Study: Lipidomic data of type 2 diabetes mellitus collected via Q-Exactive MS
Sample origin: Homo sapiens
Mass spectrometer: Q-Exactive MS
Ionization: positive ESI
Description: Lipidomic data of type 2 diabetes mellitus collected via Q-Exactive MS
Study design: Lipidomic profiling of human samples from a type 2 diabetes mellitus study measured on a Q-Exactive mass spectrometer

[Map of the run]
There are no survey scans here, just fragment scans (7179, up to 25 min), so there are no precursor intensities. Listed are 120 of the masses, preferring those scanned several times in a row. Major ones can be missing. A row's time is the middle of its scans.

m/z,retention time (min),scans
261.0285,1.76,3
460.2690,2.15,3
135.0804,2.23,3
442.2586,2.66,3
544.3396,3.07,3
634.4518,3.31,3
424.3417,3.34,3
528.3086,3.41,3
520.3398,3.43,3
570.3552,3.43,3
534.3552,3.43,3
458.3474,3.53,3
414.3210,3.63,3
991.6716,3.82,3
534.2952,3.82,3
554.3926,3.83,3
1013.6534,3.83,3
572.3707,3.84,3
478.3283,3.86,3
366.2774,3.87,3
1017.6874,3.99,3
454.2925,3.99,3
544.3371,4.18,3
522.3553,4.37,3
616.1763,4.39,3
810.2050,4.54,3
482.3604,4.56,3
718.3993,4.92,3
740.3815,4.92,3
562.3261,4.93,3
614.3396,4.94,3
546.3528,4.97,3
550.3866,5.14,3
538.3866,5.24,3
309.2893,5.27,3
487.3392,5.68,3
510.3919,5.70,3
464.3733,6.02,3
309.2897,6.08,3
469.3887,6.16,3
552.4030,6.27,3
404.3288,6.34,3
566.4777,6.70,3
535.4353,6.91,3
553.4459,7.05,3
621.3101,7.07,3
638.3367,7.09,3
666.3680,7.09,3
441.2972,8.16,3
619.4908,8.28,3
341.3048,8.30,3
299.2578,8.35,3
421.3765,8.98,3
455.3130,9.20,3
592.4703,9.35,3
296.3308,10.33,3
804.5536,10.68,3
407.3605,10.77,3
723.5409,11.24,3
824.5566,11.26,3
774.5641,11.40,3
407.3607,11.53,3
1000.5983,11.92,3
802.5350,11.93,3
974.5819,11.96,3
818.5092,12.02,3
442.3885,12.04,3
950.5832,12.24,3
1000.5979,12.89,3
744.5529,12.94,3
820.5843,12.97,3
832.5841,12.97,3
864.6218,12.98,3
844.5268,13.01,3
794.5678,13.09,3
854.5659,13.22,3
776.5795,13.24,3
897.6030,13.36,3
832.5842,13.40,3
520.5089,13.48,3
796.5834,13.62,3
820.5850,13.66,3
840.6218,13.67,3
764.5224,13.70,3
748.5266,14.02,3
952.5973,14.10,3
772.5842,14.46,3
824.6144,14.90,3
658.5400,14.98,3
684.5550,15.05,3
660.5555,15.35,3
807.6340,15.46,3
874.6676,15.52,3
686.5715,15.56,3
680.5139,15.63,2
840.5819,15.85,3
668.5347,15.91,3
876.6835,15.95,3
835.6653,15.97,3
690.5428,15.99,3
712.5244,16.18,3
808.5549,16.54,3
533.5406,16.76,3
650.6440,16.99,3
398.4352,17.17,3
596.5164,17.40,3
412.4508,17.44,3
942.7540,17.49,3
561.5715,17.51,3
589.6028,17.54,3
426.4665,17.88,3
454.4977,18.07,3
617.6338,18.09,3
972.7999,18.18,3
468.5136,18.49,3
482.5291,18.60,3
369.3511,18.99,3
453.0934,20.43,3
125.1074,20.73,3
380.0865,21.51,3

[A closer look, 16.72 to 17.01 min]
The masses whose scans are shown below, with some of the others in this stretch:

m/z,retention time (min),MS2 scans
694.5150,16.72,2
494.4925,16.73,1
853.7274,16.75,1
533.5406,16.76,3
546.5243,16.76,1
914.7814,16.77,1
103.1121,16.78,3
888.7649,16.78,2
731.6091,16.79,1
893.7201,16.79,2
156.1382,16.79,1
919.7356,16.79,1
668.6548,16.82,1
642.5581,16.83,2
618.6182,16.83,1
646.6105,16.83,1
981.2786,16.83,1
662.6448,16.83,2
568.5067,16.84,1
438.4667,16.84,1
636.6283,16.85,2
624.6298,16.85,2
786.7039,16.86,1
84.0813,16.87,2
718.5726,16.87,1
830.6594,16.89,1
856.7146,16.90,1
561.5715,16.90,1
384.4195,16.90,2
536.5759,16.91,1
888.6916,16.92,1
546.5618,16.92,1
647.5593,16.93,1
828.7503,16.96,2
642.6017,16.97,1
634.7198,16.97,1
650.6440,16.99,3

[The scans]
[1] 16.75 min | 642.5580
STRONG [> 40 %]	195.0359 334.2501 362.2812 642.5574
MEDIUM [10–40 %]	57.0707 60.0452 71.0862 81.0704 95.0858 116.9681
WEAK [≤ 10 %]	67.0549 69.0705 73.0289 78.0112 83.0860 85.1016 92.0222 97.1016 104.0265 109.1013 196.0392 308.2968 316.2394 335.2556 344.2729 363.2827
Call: Small ions: 109.1013 C8H13+, 97.1016 C7H13+, 95.0858 C7H11+, 85.1016 C6H13+, 83.0860 C6H11+, 81.0704 C6H9+, 73.0289 C3H5O2+, 71.0862 C5H11+, 69.0705 C5H9+, 67.0549 C5H7+.

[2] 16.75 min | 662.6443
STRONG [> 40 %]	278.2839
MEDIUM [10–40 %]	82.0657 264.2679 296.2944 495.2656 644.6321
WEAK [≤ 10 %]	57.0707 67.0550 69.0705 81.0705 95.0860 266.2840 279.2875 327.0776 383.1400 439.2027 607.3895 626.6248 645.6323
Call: Ion formula C43H84NO3+; adduct and structure open.

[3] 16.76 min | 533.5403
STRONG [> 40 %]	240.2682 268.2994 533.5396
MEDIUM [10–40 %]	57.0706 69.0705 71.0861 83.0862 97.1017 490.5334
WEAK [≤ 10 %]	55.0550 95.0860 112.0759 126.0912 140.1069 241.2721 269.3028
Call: Ion formula probably C35H69N2O+.
Ranked candidates for C35H68N2O [M+H]+:
  CCCCCCC=CCCCCCCCCNC(=O)NCCCCCCCCC=CCCCCCCCC (in silico), p=0.14
  other, p=0.86
Assigned peaks:
  533.5396 C35H69N2O+ precursor
  240.2682 C16H34N+
  140.1069 C8H14NO+
  126.0912 C7H12NO+
  112.0759 C6H10NO+
  97.1017 C7H13+
  95.0860 C7H11+
  83.0862 C6H11+
  71.0861 C5H11+
  69.0705 C5H9+
  57.0706 C4H9+
  55.0550 C4H7+

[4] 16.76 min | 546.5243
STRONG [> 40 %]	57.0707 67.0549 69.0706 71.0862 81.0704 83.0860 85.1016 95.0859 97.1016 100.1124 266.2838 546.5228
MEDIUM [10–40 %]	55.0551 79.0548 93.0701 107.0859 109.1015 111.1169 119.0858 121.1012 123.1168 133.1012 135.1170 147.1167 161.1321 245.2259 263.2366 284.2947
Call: Small ions: 147.1167 C11H15+, 135.1170 C10H15+, 133.1012 C10H13+, 123.1168 C9H15+, 121.1012 C9H13+, 119.0858 C9H11+, 111.1169 C8H15+, 109.1015 C8H13+, 107.0859 C8H11+, 100.1124 C6H14N+, 97.1016 C7H13+, 95.0859 C7H11+, 93.0701 C7H9+, 85.1016 C6H13+, 83.0860 C6H11+, 81.0704 C6H9+, 79.0548 C6H7+, 71.0862 C5H11+, 69.0706 C5H9+, 67.0549 C5H7+.

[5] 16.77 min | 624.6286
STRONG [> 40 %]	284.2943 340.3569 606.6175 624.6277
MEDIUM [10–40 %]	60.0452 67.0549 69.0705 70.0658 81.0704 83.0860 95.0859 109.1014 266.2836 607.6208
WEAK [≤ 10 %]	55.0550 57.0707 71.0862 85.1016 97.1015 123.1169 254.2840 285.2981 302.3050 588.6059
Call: Lipid Cer 40:0;O2 (C40H81NO3, [M+H]+); chains and positions are not fixed.

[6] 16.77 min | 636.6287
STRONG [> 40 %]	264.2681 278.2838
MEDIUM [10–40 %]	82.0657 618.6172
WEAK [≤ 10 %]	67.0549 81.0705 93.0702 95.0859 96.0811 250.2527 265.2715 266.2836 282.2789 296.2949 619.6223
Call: Fragments are those of a ceramide. Mass fits Cer 41:1;O2, C41H81NO3, as [M+H]+. Sum composition; the individual chains are not resolved.
Assigned peaks:
  296.2949 C19H38NO+
  250.2527 C17H32N+
  96.0811 C6H10N+
  95.0859 C7H11+
  93.0702 C7H9+
  82.0657 C5H8N+
  81.0705 C6H9+
  67.0549 C5H7+

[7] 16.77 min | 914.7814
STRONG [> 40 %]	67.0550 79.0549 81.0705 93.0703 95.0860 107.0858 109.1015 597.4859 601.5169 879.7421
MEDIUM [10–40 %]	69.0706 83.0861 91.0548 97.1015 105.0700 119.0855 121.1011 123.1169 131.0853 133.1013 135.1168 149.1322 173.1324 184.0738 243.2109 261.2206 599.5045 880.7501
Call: Ion formula C57H104NO7+; adduct and structure open.
Assigned peaks:
  599.5045 C39H67O4+
  243.2109 C18H27+
  173.1324 C13H17+
  149.1322 C11H17+
  135.1168 C10H15+
  133.1013 C10H13+
  131.0853 C10H11+
  123.1169 C9H15+
  121.1011 C9H13+
  119.0855 C9H11+
  109.1015 C8H13+
  107.0858 C8H11+
  105.0700 C8H9+
  97.1015 C7H13+
  95.0860 C7H11+
  93.0703 C7H9+
  91.0548 C7H7+
  83.0861 C6H11+
  81.0705 C6H9+
  79.0549 C6H7+
  69.0706 C5H9+
  67.0550 C5H7+

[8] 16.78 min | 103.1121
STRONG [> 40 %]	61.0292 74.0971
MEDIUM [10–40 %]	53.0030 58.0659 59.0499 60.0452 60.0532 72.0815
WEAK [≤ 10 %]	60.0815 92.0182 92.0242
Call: Small ions: 74.0971 C4H12N+, 72.0815 C4H10N+, 60.0815 C3H10N+, 59.0499 C3H7O+.

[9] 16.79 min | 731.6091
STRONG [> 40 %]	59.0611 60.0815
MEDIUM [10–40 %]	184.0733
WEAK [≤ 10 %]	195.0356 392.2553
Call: Ion formula probably C41H84N2O6P+.
Assigned peaks:
  184.0733 C5H15NO4P+
  60.0815 C3H10N+
  59.0611 C2H7N2+

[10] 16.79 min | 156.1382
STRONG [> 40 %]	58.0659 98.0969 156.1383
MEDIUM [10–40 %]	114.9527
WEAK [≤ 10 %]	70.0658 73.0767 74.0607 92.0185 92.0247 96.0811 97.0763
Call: [M+H]+ of C9H17NO; best candidate, uncertain: Triacetonamine, CC1(C)CC(=O)CC(C)(C)N1.
Ranked candidates for C9H17NO [M+H]+:
  Triacetonamine, CC1(C)CC(=O)CC(C)(C)N1, p=0.65
  other, p=0.35
Assigned peaks:
  156.1383 C9H18NO+ precursor
  98.0969 C6H12N+ (C3H6O lost)
  96.0811 C6H10N+ (C3H8O lost)
  74.0607 C3H8NO+ (C6H10 lost)
  70.0658 C4H8N+ (C5H10O lost)
  58.0659 C3H8N+ (C6H10O lost)

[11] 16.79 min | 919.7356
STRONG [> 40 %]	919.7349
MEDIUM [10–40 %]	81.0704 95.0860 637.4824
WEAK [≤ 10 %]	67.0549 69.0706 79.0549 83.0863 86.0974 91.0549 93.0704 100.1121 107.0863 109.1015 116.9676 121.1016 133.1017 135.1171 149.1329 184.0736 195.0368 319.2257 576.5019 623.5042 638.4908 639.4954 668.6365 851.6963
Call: Small ions: 149.1329 C11H17+, 135.1171 C10H15+, 133.1017 C10H13+, 121.1016 C9H13+, 109.1015 C8H13+, 107.0863 C8H11+, 100.1121 C6H14N+, 95.0860 C7H11+, 93.0704 C7H9+, 91.0549 C7H7+, 81.0704 C6H9+, 79.0549 C6H7+, 69.0706 C5H9+, 67.0549 C5H7+.

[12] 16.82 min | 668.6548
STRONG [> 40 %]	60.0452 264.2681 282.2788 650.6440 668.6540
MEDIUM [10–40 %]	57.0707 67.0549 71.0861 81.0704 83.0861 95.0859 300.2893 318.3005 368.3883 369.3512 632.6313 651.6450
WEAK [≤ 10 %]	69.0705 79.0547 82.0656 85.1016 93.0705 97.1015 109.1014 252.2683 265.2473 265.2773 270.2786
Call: Likely the lipid Cer 42:0;O3 (C42H85NO4, [M+H]+).

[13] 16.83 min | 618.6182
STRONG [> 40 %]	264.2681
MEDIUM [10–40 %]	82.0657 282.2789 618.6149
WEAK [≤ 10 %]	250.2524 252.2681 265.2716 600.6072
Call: Comes out with scan 6, and the two masses fit one molecule, C41H81NO3, as [M+H]+ there and [M+H-H2O]+ here. That would make the ion C41H80NO2+.

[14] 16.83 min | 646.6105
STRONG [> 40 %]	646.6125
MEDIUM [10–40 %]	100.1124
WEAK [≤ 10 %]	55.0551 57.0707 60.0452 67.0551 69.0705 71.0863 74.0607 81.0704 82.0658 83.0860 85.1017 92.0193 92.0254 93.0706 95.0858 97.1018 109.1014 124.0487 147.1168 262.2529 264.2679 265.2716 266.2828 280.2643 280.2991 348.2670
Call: Elutes with scan 5, and the two masses fit one molecule, C40H81NO3, as [M+H]+ there and [M+Na]+ here. Without that clue: Small ions: 109.1014 C8H13+, 100.1124 C6H14N+, 97.1018 C7H13+, 95.0858 C7H11+, 85.1017 C6H13+, 83.0860 C6H11+, 82.0658 C5H8N+, 81.0704 C6H9+, 74.0607 C3H8NO+, 69.0705 C5H9+.

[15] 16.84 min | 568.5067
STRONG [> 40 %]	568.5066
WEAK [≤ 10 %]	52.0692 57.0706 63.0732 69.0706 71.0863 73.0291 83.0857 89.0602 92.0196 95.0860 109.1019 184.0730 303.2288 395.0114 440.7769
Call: Small ions: 109.1019 C8H13+, 95.0860 C7H11+, 89.0602 C4H9O2+, 83.0857 C6H11+, 73.0291 C3H5O2+, 69.0706 C5H9+.

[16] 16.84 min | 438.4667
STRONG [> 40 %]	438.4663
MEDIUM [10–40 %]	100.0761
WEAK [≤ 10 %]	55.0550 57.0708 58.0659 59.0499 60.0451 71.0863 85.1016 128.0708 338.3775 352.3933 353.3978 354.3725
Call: C29H60NO+; most likely C29H59NO as [M+H]+. No structure assigned.
Assigned peaks:
  438.4663 C29H60NO+ precursor
  100.0761 C5H10NO+
  85.1016 C6H13+
  71.0863 C5H11+
  60.0451 C2H6NO+
  59.0499 C3H7O+
  58.0659 C3H8N+
  57.0708 C4H9+
  55.0550 C4H7+

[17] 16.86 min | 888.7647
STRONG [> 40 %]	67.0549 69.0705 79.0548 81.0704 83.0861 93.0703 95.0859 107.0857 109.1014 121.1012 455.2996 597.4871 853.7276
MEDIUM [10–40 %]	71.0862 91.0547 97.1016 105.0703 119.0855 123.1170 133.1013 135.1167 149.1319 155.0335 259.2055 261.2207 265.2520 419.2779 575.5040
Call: Ion formula probably C55H102NO7+.
Assigned peaks:
  853.7276 C55H97O6+ (H2O + NH3 lost)
  575.5040 C37H67O4+
  259.2055 C18H27O+
  155.0335 C7H7O4+
  135.1167 C10H15+
  133.1013 C10H13+
  123.1170 C9H15+
  121.1012 C9H13+
  119.0855 C9H11+
  109.1014 C8H13+
  107.0857 C8H11+
  105.0703 C8H9+
  97.1016 C7H13+
  95.0859 C7H11+
  93.0703 C7H9+
  91.0547 C7H7+
  83.0861 C6H11+
  81.0704 C6H9+
  79.0548 C6H7+
  71.0862 C5H11+
  69.0705 C5H9+
  67.0549 C5H7+

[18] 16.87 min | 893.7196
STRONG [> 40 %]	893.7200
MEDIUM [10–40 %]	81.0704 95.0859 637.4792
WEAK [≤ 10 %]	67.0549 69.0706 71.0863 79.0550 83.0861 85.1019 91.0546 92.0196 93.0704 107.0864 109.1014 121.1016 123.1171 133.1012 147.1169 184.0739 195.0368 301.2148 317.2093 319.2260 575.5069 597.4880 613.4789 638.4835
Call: Ion formula C55H98NaO7+; adduct and structure open.
Assigned peaks:
  893.7200 C55H98NaO7+ precursor
  575.5069 C37H67O4+
  319.2260 C18H32NaO3+
  317.2093 C18H30NaO3+
  301.2148 C18H30NaO2+
  147.1169 C11H15+
  133.1012 C10H13+
  123.1171 C9H15+
  121.1016 C9H13+
  109.1014 C8H13+
  107.0864 C8H11+
  95.0859 C7H11+
  93.0704 C7H9+
  91.0546 C7H7+
  85.1019 C6H13+
  83.0861 C6H11+
  81.0704 C6H9+
  79.0550 C6H7+
  71.0863 C5H11+
  69.0706 C5H9+
  67.0549 C5H7+

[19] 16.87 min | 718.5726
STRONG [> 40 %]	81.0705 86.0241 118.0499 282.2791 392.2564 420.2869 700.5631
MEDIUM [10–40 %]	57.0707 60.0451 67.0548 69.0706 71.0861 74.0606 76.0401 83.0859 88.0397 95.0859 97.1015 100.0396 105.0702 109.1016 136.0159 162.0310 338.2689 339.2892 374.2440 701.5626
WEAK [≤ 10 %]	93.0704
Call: Ion formula probably C45H77NNaO4+. Another ion of the same compound would help confirm this.
Assigned peaks:
  420.2869 C26H39NNaO2+
  392.2564 C24H35NNaO2+
  374.2440 C21H35NaO4+•
  339.2892 C21H39O3+
  338.2689 C20H36NO3+
  282.2791 C18H36NO+
  118.0499 C4H8NO3+
  109.1016 C8H13+
  105.0702 C8H9+
  100.0396 C4H6NO2+
  97.1015 C7H13+
  95.0859 C7H11+
  93.0704 C7H9+
  88.0397 C3H6NO2+
  86.0241 C3H4NO2+
  83.0859 C6H11+
  81.0705 C6H9+
  76.0401 C2H6NO2+
  74.0606 C3H8NO+
  71.0861 C5H11+
  69.0706 C5H9+
  67.0548 C5H7+
  60.0451 C2H6NO+
  57.0707 C4H9+

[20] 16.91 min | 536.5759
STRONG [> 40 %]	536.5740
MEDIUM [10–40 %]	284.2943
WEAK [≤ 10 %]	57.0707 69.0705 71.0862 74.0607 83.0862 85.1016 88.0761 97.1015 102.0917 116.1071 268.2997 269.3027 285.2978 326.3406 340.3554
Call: Small ions: 116.1071 C6H14NO+, 102.0917 C5H12NO+, 88.0761 C4H10NO+, 85.1016 C6H13+, 83.0862 C6H11+, 74.0607 C3H8NO+, 71.0862 C5H11+, 69.0705 C5H9+.

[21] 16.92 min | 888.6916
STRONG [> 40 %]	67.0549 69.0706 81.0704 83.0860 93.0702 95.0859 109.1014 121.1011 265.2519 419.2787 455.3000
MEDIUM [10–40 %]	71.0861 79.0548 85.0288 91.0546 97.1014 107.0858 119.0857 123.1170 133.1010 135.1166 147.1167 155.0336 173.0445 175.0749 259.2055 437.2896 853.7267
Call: Small ions: 147.1167 C11H15+, 135.1166 C10H15+, 133.1010 C10H13+, 123.1170 C9H15+, 121.1011 C9H13+, 119.0857 C9H11+, 109.1014 C8H13+, 107.0858 C8H11+, 97.1014 C7H13+, 95.0859 C7H11+, 93.0702 C7H9+, 91.0546 C7H7+, 85.0288 C4H5O2+, 83.0860 C6H11+, 81.0704 C6H9+, 79.0548 C6H7+, 71.0861 C5H11+, 69.0706 C5H9+, 67.0549 C5H7+.

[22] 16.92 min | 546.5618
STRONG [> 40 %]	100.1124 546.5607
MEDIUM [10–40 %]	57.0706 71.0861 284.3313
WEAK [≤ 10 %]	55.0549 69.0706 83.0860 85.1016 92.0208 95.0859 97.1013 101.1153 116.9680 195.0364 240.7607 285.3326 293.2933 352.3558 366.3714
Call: C37H72NO+; most likely C37H71NO as [M+H]+. No structure assigned.
Assigned peaks:
  546.5607 C37H72NO+ precursor
  284.3313 C19H42N+
  100.1124 C6H14N+
  97.1013 C7H13+
  95.0859 C7H11+
  85.1016 C6H13+
  83.0860 C6H11+
  71.0861 C5H11+
  69.0706 C5H9+
  57.0706 C4H9+
  55.0549 C4H7+

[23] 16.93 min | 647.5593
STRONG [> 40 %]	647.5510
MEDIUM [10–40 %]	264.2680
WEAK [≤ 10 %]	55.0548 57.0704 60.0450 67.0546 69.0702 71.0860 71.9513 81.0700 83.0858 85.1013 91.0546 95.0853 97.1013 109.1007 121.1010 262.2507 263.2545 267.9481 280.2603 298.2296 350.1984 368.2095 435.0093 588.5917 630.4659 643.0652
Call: Small ions: 121.1010 C9H13+, 97.1013 C7H13+, 95.0853 C7H11+, 91.0546 C7H7+, 85.1013 C6H13+, 83.0858 C6H11+, 81.0700 C6H9+, 71.0860 C5H11+, 69.0702 C5H9+, 67.0546 C5H7+, 60.0450 C2H6NO+, 57.0704 C4H9+, 55.0548 C4H7+.

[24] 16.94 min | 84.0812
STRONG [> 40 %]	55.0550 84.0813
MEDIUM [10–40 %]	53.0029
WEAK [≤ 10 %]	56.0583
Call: Ion formula probably C5H10N+.
Assigned peaks:
  84.0813 C5H10N+ precursor
  55.0550 C4H7+ (CH3N lost)

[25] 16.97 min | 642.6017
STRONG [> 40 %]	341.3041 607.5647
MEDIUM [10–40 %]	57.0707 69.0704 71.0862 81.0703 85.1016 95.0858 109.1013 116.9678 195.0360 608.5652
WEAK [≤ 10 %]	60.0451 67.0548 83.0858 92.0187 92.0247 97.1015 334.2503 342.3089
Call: [M+NH4]+ of DG 18:0_18:0, C39H76O5 (rule-based lipid annotation).
Assigned peaks:
  109.1013 C8H13+
  97.1015 C7H13+
  95.0858 C7H11+
  85.1016 C6H13+
  83.0858 C6H11+
  81.0703 C6H9+
  71.0862 C5H11+
  69.0704 C5H9+
  67.0548 C5H7+
  60.0451 C2H6NO+
  57.0707 C4H9+

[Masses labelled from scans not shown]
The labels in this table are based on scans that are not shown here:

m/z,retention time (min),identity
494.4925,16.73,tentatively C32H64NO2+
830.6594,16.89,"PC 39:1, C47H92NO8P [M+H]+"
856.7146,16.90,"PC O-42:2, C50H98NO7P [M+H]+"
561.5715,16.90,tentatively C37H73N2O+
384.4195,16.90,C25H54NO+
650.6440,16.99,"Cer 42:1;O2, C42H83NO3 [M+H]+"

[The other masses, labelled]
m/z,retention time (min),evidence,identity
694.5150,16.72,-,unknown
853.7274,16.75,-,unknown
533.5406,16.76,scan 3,tentatively C35H69N2O+
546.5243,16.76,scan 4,unknown
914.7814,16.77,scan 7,C57H104NO7+
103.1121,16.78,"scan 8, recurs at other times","unknown (perhaps background, or a peak's tail)"
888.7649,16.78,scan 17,tentatively C55H102NO7+
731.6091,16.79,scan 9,tentatively C41H84N2O6P+
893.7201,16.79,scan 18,C55H98NaO7+
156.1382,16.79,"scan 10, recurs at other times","tentatively Triacetonamine, C9H17NO [M+H]+, usually a lab contaminant (perhaps background, or a peak's tail)"
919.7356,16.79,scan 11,unknown
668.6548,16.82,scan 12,"likely Cer 42:0;O3, C42H85NO4 [M+H]+"
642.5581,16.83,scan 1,unknown
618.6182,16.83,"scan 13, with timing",probably [M+H-H2O]+ of the molecule that gives 636.6283 (Cer 41:1;O2)
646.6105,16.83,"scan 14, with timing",probably [M+Na]+ of the molecule that gives 624.6298 (likely Cer 40:0;O2)
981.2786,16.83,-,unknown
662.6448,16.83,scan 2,probably C43H84NO3+
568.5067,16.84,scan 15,unknown
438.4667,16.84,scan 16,probably C29H59NO [M+H]+
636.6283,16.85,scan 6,"Cer 41:1;O2, C41H81NO3 [M+H]+"
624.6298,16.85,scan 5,"likely Cer 40:0;O2, C40H81NO3 [M+H]+"
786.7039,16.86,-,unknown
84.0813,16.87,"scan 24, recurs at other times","tentatively C5H10N+ (perhaps background, or a peak's tail)"
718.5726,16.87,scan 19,tentatively C45H77NNaO4+
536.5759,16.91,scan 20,unknown
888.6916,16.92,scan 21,unknown
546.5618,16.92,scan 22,probably C37H71NO [M+H]+
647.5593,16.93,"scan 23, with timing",probably [M+Na]+ of the molecule that gives 642.6017 (DG 18:0_18:0)
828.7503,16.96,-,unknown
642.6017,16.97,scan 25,"DG 18:0_18:0, C39H76O5 [M+NH4]+"
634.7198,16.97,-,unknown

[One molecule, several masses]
- At 16.85 min, 2 masses probably come from one molecule, Cer 41:1;O2 (C41H81NO3): 636.6283 [M+H]+ and 618.6182 [M+H-H2O]+.
- At 16.85 min, 2 masses probably come from one molecule, likely Cer 40:0;O2 (C40H81NO3): 624.6298 [M+H]+ and 646.6105 [M+Na]+.
- At 16.97 min, 2 masses probably come from one molecule, DG 18:0_18:0 (C39H76O5): 642.6017 [M+NH4]+ and 647.5593 [M+Na]+.